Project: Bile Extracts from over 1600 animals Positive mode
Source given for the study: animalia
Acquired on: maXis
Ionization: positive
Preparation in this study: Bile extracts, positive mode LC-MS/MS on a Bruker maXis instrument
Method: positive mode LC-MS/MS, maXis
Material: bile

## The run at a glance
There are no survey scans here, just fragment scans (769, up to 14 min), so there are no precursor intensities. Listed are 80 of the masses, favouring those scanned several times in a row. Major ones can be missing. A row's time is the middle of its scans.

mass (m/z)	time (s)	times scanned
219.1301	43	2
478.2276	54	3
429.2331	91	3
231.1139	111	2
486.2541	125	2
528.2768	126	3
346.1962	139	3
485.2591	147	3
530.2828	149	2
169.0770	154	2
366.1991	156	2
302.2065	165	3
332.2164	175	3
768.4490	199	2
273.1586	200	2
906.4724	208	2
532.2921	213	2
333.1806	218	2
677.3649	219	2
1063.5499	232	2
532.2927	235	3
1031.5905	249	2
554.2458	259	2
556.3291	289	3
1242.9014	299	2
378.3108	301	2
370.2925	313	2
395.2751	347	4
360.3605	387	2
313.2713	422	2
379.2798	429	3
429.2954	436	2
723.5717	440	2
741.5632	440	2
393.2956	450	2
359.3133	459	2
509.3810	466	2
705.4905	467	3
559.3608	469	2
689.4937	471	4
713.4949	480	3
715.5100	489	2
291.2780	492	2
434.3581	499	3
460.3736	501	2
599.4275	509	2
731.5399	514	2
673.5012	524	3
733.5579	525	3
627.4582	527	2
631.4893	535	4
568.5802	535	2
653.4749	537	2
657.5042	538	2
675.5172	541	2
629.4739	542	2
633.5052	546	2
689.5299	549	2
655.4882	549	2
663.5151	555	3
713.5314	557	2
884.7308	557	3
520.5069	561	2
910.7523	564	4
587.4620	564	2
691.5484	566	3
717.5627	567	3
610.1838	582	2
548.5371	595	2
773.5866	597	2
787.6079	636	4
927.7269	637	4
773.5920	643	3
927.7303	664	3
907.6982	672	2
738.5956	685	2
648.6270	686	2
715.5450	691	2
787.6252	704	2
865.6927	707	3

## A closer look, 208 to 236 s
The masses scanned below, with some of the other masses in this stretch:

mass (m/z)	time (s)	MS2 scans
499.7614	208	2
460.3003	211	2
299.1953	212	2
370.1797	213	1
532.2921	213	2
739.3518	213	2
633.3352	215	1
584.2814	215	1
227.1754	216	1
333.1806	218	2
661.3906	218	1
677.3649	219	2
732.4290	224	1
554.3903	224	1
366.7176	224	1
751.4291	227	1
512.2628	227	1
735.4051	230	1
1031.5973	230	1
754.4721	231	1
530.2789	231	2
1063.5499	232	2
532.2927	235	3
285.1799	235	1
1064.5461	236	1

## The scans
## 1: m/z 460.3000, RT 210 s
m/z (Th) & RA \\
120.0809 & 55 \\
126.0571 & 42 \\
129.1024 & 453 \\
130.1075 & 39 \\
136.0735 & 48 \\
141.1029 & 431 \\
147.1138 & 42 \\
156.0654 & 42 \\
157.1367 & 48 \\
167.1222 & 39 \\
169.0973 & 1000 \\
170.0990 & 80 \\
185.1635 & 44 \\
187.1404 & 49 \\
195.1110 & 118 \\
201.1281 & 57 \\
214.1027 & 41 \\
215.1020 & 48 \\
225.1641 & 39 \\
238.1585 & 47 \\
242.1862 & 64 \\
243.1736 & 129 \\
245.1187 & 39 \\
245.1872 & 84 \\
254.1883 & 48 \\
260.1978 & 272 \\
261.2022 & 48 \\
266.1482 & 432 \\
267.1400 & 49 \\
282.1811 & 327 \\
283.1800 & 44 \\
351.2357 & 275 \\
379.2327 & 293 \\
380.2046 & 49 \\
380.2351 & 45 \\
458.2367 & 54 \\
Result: Formula candidates: C22H42N3O7+ 0.11.

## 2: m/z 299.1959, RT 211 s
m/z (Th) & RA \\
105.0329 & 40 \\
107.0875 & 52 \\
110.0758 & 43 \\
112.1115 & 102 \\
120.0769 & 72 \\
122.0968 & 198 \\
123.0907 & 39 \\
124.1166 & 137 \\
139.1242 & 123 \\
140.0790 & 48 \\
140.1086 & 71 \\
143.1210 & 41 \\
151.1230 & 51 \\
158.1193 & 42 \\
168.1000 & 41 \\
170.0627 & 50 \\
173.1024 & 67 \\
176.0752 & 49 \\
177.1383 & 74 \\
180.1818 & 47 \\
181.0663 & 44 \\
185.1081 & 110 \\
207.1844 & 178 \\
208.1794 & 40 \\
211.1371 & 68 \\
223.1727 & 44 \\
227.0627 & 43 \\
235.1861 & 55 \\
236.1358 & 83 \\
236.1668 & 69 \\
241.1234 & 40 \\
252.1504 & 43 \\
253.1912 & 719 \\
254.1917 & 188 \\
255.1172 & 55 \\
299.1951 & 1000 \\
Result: Ion C15H27N2O4+; neutral C15H26N2O4, RDBE 4; structure open.
Fragment ions: 105.0329 C7H5O+; 112.1115 C7H14N+; 122.0968 C8H12N+; 123.0907 C7H11N2+; 139.1242 C8H15N2+; 140.1086 C8H14NO+; 151.1230 C9H15N2+; 158.1193 C8H16NO2+; 177.1383 C11H17N2+; 185.1081 C12H13N2+; 207.1844 C13H23N2+ (C2H4O4 lost); 236.1668 C14H22NO2+ (CH5NO2 lost); 253.1912 C14H25N2O2+ (CH2O2 lost); 299.1951 C15H27N2O4+ (precursor)

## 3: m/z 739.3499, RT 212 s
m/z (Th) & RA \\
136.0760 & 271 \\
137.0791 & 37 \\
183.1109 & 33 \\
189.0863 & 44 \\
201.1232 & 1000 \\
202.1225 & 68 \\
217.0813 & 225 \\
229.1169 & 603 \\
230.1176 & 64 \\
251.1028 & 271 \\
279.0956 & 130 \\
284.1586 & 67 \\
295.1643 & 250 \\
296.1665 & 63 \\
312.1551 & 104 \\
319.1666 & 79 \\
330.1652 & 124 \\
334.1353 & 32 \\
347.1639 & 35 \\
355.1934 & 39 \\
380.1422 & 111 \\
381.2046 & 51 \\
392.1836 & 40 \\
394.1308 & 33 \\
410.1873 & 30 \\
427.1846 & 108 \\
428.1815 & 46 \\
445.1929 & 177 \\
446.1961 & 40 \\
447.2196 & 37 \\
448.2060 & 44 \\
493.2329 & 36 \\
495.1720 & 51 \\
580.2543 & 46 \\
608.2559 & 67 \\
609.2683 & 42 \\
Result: C33H51N6O13+; most likely C33H50N6O13 as [M+H]+. No structure assigned. Estimated probability 0.97.
Fragment ions: 136.0760 C8H10NO+; 189.0863 C7H13N2O4+; 201.1232 C9H17N2O3+; 202.1225 C13H16NO+; 217.0813 C8H13N2O5+; 312.1551 C14H22N3O5+

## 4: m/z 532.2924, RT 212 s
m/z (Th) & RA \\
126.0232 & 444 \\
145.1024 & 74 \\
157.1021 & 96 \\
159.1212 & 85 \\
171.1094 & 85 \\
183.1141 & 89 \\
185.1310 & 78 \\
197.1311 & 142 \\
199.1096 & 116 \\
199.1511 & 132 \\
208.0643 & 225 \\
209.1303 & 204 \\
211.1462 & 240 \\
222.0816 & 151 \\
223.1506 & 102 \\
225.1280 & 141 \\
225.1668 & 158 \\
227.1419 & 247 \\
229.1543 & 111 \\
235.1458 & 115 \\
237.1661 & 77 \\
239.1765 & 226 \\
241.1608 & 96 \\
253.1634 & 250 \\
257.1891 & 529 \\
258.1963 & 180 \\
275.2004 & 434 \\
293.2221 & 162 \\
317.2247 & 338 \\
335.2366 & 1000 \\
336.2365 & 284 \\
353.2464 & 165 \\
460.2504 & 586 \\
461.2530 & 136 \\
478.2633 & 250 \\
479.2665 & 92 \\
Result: C26H46NO8S+; most likely C26H45NO8S as [M+H]+. No structure assigned. Estimated probability 0.95. Likely class: Steroids and steroid derivatives.
Fragment ions: 126.0232 C2H8NO3S+; 145.1024 C11H13+; 157.1021 C12H13+; 159.1212 C9H19S+; 197.1311 C15H17+; 199.1511 C12H23S+; 208.0643 C7H14NO4S+; 222.0816 C8H16NO4S+; 225.1280 C16H17O+; 225.1668 C14H25S+; 227.1419 C16H19O+; 257.1891 C18H25O+; 275.2004 C18H27O2+; 317.2247 C24H29+; 335.2366 C24H31O+; 353.2464 C24H33O2+; 460.2504 C26H38NO4S+; 478.2633 C26H40NO5S+ (3 H2O lost)
Candidates for C26H45NO8S [M+H]+, with the chance of each: CC(CCC(=O)NCCS(=O)(=O)O)C1CCC2(O)C3C(O)CC4CC(O)CC(O)C4(C)C3CCC12C (0.04); CC(CCC(=O)NCCS(=O)(=O)O)C1CCC2C3C(O)C(O)C4CC(O)CCC4(C)C3CC(O)C12C (in silico) (0.03); CC(CCC(=O)NCCS(=O)(=O)O)C1CCC2C3C(O)CC4CC(O)CC(O)C4(C)C3CC(O)C12C (in silico) (0.03); not listed (0.90)

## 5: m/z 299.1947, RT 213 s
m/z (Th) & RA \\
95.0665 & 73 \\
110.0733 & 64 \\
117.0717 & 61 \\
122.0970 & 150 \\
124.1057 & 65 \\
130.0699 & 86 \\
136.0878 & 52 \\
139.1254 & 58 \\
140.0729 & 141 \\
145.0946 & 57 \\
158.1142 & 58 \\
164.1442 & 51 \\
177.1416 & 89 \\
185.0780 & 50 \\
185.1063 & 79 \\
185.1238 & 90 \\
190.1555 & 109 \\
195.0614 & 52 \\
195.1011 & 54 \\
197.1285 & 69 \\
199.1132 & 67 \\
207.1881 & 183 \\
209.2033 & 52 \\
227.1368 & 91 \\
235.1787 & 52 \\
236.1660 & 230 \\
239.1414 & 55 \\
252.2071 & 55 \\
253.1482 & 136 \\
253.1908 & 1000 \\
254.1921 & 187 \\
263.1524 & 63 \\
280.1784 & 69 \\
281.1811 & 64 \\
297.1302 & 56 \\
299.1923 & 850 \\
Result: Neutral losses: CH2O2 to 253.1908. Formula candidates: C15H27N2O4+ 0.74. If right, neutral C15H26N2O4, [M+H]+. Under C15H27N2O4+: peaks explained: 253.1908 C14H25N2O2+, 239.1414 C12H19N2O3+, 236.1660 C14H22NO2+, 209.2033 C13H25N2+, 199.1132 C14H15O+, 197.1285 C10H17N2O2+, 195.1011 C11H15O3+, 185.1063 C12H13N2+, 164.1442 C11H18N+, 122.0970 C8H12N+.

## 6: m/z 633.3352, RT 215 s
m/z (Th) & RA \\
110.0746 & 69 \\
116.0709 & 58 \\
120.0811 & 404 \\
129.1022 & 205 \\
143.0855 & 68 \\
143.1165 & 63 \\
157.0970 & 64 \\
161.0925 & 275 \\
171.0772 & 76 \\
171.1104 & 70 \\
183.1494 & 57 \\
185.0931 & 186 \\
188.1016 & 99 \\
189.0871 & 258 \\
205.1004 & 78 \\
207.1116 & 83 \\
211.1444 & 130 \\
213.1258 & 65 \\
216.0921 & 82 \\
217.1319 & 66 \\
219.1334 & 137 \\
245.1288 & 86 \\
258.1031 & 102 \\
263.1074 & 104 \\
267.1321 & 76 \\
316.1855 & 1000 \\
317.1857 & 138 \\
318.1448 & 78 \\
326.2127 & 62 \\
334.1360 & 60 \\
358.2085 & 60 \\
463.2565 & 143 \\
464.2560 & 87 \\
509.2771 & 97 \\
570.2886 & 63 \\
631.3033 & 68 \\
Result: Low-mass fragments fit 120.0811 C8H10N+, 116.0709 C5H10NO2+.

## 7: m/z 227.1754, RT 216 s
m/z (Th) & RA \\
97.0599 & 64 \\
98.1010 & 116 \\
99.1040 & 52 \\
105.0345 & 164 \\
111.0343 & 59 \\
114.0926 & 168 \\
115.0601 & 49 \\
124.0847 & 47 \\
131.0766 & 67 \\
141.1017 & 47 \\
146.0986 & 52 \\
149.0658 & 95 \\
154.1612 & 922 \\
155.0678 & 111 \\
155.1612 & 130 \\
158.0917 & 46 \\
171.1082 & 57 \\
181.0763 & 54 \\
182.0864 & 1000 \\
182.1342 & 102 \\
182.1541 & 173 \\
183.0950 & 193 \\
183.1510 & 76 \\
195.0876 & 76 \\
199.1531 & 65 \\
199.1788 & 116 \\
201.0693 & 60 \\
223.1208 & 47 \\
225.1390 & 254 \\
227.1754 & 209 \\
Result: Ion formula C12H23N2O2+; adduct and structure open. This scan alone may not settle the call. Some main peaks are unassigned, so the spectrum may be mixed.

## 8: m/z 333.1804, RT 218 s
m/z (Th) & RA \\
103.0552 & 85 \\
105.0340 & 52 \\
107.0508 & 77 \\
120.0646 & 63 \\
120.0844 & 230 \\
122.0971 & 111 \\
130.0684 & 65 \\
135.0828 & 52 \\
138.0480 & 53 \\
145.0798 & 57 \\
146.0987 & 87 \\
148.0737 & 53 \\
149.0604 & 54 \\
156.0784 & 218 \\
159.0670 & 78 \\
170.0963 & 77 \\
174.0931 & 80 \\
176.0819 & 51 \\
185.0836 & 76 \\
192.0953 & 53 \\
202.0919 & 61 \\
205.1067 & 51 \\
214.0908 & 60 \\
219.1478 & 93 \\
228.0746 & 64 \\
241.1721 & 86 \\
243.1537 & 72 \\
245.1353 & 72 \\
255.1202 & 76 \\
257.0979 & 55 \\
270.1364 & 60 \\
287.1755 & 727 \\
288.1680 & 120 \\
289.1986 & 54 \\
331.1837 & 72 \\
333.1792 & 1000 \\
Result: Tentative composition C18H25N2O4+. Estimated probability 0.56.
Fragment ions: 103.0552 C8H7+; 105.0340 C7H5O+; 107.0508 C7H7O+; 120.0646 C4H10NO3+; 122.0971 C8H12N+; 149.0604 C9H9O2+; 170.0963 C12H12N+; 174.0931 C11H12NO+; 219.1478 C13H19N2O+; 241.1721 C16H21N2+ (C2H4O4 lost); 287.1755 C17H23N2O2+ (CH2O2 lost); 333.1792 C18H25N2O4+ (precursor)

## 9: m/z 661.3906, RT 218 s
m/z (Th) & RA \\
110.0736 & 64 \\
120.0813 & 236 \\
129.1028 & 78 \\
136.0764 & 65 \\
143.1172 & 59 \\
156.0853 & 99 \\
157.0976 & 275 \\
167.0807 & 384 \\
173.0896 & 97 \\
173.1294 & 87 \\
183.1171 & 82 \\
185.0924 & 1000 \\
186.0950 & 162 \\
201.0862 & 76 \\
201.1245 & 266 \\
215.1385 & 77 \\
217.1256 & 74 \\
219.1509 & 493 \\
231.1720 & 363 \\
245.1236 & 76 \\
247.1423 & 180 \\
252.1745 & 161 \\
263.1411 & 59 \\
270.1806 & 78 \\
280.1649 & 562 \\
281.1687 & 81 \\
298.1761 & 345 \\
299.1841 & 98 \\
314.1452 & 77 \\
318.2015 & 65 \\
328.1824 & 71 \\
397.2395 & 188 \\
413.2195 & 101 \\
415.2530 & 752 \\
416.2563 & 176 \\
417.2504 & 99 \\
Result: C33H53N6O8+; most likely C33H52N6O8 as [M+H]+. No structure assigned. Estimated probability 0.77.
Fragment ions: 120.0813 C8H10N+; 129.1028 C6H13N2O+; 136.0764 C8H10NO+; 143.1172 C7H15N2O+; 157.0976 C7H13N2O2+; 173.1294 C8H17N2O2+; 183.1171 C14H15+; 185.0924 C8H13N2O3+; 201.0862 C8H13N2O4+; 201.1245 C9H17N2O3+; 215.1385 C10H19N2O3+; 219.1509 C13H19N2O+; 231.1720 C11H23N2O3+; 245.1236 C9H17N4O4+; 252.1745 C18H22N+; 270.1806 C13H24N3O3+; 280.1649 C14H22N3O3+; 298.1761 C14H24N3O4+; 314.1452 C12H20N5O5+; 318.2015 C14H28N3O5+
Candidates for C33H52N6O8 [M+H]+, with the chance of each: CC(C)CC(NC(=O)C(CO)NC(=O)C1CCCN1C(=O)C(Cc1ccccc1)NC(=O)C(N)C(C)C)C(=O)NC(C(=O)O)C(C)C (in silico) (0.12); not listed (0.88)

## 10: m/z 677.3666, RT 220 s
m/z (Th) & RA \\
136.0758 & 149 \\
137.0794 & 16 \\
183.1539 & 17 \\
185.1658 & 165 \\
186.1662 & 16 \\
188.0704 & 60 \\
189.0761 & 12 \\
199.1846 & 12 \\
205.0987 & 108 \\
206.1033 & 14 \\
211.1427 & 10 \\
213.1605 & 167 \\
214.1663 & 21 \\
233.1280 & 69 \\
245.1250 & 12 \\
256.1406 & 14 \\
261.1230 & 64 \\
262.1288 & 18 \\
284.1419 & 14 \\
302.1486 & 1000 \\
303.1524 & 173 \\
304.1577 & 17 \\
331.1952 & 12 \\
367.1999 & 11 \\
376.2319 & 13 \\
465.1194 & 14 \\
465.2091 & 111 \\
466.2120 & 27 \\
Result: C36H49N6O7+; most likely C36H48N6O7 as [M+H]+. No structure assigned. Estimated probability 0.97.
Fragment ions: 136.0758 C8H10NO+; 185.1658 C10H21N2O+; 188.0704 C11H10NO2+; 205.0987 C11H13N2O2+; 213.1605 C11H21N2O2+; 233.1280 C13H17N2O2+; 261.1230 C14H17N2O3+; 465.2091 C20H29N6O7+
Candidates for C36H48N6O7 [M+H]+, with the chance of each: CCC(C)C(N)C(=O)NC(C(=O)NC(Cc1ccc(O)cc1)C(=O)N1CCCC1C(=O)NC(Cc1c[nH]c2ccccc12)C(=O)O)C(C)C (0.20); CCC(C)C(NC(=O)C(N)C(C)C)C(=O)NC(Cc1ccc(O)cc1)C(=O)N1CCCC1C(=O)NC(Cc1c[nH]c2ccccc12)C(=O)O (in silico) (0.13); not listed (0.67)

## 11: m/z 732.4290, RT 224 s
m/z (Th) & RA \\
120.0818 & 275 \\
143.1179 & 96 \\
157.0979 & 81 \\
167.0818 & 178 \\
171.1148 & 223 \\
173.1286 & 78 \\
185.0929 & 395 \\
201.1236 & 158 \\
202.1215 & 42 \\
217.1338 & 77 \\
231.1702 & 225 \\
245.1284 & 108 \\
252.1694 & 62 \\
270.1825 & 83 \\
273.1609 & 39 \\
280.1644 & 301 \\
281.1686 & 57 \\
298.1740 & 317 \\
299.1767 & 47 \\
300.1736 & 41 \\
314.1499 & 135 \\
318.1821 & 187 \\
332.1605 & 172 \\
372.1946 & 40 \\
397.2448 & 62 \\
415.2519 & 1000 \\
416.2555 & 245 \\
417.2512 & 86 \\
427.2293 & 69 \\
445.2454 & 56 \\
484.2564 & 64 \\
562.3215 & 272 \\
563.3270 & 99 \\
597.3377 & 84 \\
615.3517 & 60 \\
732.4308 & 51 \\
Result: C36H58N7O9+; most likely C36H57N7O9 as [M+H]+. No structure assigned. Estimated probability 0.92.
Fragment ions: 120.0818 C8H10N+; 143.1179 C7H15N2O+; 157.0979 C7H13N2O2+; 167.0818 C8H11N2O2+; 173.1286 C8H17N2O2+; 185.0929 C8H13N2O3+; 201.1236 C9H17N2O3+; 217.1338 C13H17N2O+; 231.1702 C11H23N2O3+; 245.1284 C14H17N2O2+; 270.1825 C13H24N3O3+; 314.1499 C17H20N3O3+; 318.1821 C17H24N3O3+; 732.4308 C36H58N7O9+ (precursor)

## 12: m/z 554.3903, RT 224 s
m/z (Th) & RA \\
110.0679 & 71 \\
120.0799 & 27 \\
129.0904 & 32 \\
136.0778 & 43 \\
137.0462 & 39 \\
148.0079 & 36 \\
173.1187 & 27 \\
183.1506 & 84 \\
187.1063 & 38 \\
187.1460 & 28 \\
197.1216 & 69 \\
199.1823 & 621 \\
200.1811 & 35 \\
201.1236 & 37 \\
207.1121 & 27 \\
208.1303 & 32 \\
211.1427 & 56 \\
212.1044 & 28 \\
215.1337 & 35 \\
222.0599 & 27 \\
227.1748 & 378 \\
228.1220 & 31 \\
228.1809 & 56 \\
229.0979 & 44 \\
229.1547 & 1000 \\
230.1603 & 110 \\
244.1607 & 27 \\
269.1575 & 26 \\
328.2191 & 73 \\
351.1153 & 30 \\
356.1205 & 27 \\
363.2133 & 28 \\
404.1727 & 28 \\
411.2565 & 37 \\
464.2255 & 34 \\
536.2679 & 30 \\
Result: C28H52N5O6+; most likely C28H51N5O6 as [M+H]+. No structure assigned. Estimated probability 0.92.
Fragment ions: 183.1506 C10H19N2O+; 199.1823 C11H23N2O+; 227.1748 C12H23N2O2+; 229.0979 C13H13N2O2+; 229.1547 C11H21N2O3+; 328.2191 C11H30N5O6+

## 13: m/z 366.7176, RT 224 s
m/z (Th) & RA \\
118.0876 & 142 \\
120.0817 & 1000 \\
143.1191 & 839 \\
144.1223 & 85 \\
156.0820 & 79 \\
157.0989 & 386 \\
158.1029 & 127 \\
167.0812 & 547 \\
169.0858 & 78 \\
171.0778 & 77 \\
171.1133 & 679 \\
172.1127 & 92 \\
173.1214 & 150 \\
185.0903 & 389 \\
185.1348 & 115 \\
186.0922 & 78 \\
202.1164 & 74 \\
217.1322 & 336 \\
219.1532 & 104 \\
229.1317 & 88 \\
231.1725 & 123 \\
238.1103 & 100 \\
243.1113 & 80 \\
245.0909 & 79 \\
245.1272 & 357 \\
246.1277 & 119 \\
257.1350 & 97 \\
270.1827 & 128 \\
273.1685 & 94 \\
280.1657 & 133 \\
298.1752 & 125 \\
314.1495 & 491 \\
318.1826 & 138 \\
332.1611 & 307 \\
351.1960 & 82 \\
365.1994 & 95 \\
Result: Low-mass fragments fit 156.0820 C11H10N+, 143.1191 C7H15N2O+, 120.0817 C8H10N+, 118.0876 C5H12NO2+.

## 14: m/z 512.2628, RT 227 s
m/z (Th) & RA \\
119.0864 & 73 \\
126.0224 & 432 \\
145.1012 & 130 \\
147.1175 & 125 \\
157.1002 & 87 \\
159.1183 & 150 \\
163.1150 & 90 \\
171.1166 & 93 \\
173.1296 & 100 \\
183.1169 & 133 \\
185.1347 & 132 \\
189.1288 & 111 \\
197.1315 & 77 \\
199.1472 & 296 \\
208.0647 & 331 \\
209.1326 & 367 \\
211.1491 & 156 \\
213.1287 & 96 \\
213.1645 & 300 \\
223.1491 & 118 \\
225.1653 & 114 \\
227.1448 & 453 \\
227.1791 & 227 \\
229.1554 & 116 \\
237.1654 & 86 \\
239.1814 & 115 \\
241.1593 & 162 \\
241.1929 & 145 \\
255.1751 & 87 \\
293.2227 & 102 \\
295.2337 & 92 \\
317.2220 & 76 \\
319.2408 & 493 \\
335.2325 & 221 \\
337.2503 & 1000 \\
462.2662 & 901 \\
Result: Tentative composition C26H42NO7S+. Estimated probability 0.59.
Fragment ions: 119.0864 C9H11+; 126.0224 C2H8NO3S+; 145.1012 C11H13+; 147.1175 C11H15+; 157.1002 C12H13+; 159.1183 C12H15+; 163.1150 C8H19OS+; 171.1166 C13H15+; 183.1169 C14H15+; 185.1347 C11H21S+; 189.1288 C13H17O+; 197.1315 C15H17+; 199.1472 C15H19+; 208.0647 C7H14NO4S+; 209.1326 C16H17+; 211.1491 C16H19+; 213.1287 C15H17O+; 213.1645 C16H21+; 223.1491 C17H19+; 225.1653 C17H21+; 227.1791 C17H23+; 241.1593 C17H21O+; 255.1751 C18H23O+; 319.2408 C24H31+; 337.2503 C24H33O+

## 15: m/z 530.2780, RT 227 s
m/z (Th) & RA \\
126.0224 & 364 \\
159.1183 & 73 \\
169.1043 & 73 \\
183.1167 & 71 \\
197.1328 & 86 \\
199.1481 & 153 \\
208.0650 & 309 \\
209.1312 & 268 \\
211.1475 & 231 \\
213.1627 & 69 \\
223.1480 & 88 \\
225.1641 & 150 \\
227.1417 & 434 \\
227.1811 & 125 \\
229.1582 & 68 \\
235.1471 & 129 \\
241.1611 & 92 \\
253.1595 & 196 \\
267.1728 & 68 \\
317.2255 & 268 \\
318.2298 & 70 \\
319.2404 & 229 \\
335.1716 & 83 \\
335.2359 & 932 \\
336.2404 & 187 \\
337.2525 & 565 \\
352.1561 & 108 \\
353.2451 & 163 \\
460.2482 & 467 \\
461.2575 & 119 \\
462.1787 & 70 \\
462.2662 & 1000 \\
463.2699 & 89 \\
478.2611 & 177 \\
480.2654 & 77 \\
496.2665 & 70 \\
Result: C26H44NO8S+; most likely C26H43NO8S as [M+H]+. No structure assigned. This scan alone may not settle the call. Estimated probability 0.85.
Fragment ions: 126.0224 C2H8NO3S+; 159.1183 C12H15+; 169.1043 C10H17S+; 183.1167 C14H15+; 197.1328 C15H17+; 199.1481 C15H19+; 208.0650 C7H14NO4S+; 209.1312 C16H17+; 211.1475 C16H19+; 213.1627 C16H21+; 223.1480 C17H19+; 225.1641 C17H21+; 227.1417 C16H19O+; 229.1582 C16H21O+; 235.1471 C18H19+; 253.1595 C18H21O+; 267.1728 C19H23O+; 317.2255 C24H29+; 319.2404 C24H31+; 335.1716 C15H27O8+; 335.2359 C24H31O+; 337.2525 C24H33O+; 353.2451 C24H33O2+; 480.2654 C22H42NO8S+ (C4H2 lost)
Candidates for C26H43NO8S [M+H]+, with the chance of each: CC(CCC(=O)NCCS(=O)(=O)O)C1CCC2C3C(O)C(O)C4CC(=O)CCC4(C)C3CC(O)C12C (0.15); not listed (0.85)

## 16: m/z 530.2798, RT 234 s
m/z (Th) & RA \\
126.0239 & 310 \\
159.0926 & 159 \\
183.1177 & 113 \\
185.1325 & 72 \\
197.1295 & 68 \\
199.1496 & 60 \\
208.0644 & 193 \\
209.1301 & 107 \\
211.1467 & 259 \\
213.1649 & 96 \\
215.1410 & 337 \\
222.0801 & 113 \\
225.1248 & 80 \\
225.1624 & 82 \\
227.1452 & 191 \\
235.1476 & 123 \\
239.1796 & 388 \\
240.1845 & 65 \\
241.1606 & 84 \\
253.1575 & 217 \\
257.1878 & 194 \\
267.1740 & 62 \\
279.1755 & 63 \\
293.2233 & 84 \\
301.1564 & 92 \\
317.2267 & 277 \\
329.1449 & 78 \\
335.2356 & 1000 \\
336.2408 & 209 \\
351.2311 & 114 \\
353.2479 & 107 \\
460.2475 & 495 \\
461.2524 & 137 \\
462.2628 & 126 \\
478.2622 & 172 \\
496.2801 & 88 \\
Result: Ion formula C26H44NO8S+; adduct and structure open. Estimated probability 0.95. Likely class: Steroids and steroid derivatives.
Fragment ions: 183.1177 C14H15+; 185.1325 C14H17+; 199.1496 C15H19+; 208.0644 C7H14NO4S+; 211.1467 C16H19+; 213.1649 C16H21+; 222.0801 C8H16NO4S+; 225.1624 C17H21+; 235.1476 C18H19+; 239.1796 C18H23+; 253.1575 C18H21O+; 267.1740 C19H23O+; 279.1755 C20H23O+; 317.2267 C24H29+; 329.1449 C16H25O5S+; 335.2356 C24H31O+; 351.2311 C24H31O2+; 353.2479 C24H33O2+

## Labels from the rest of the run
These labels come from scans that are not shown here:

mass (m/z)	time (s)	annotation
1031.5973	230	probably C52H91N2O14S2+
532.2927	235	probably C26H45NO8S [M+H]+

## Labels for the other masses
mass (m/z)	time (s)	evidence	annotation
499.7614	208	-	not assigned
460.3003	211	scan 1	not assigned
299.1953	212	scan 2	C15H27N2O4+
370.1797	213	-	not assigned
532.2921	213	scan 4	probably C26H45NO8S [M+H]+
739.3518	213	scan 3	probably C33H50N6O13 [M+H]+
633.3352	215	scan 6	not assigned
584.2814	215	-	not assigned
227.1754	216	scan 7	probably C12H23N2O2+ (the spectrum may be mixed)
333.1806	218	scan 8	tentatively C18H25N2O4+
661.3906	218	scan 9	probably C33H52N6O8 [M+H]+
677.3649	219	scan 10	probably C36H48N6O7 [M+H]+
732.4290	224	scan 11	probably C36H57N7O9 [M+H]+
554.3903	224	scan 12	probably C28H51N5O6 [M+H]+
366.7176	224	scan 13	not assigned
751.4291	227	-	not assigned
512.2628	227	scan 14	tentatively C26H42NO7S+
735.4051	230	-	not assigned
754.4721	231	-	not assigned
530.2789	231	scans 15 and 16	probably C26H43NO8S [M+H]+
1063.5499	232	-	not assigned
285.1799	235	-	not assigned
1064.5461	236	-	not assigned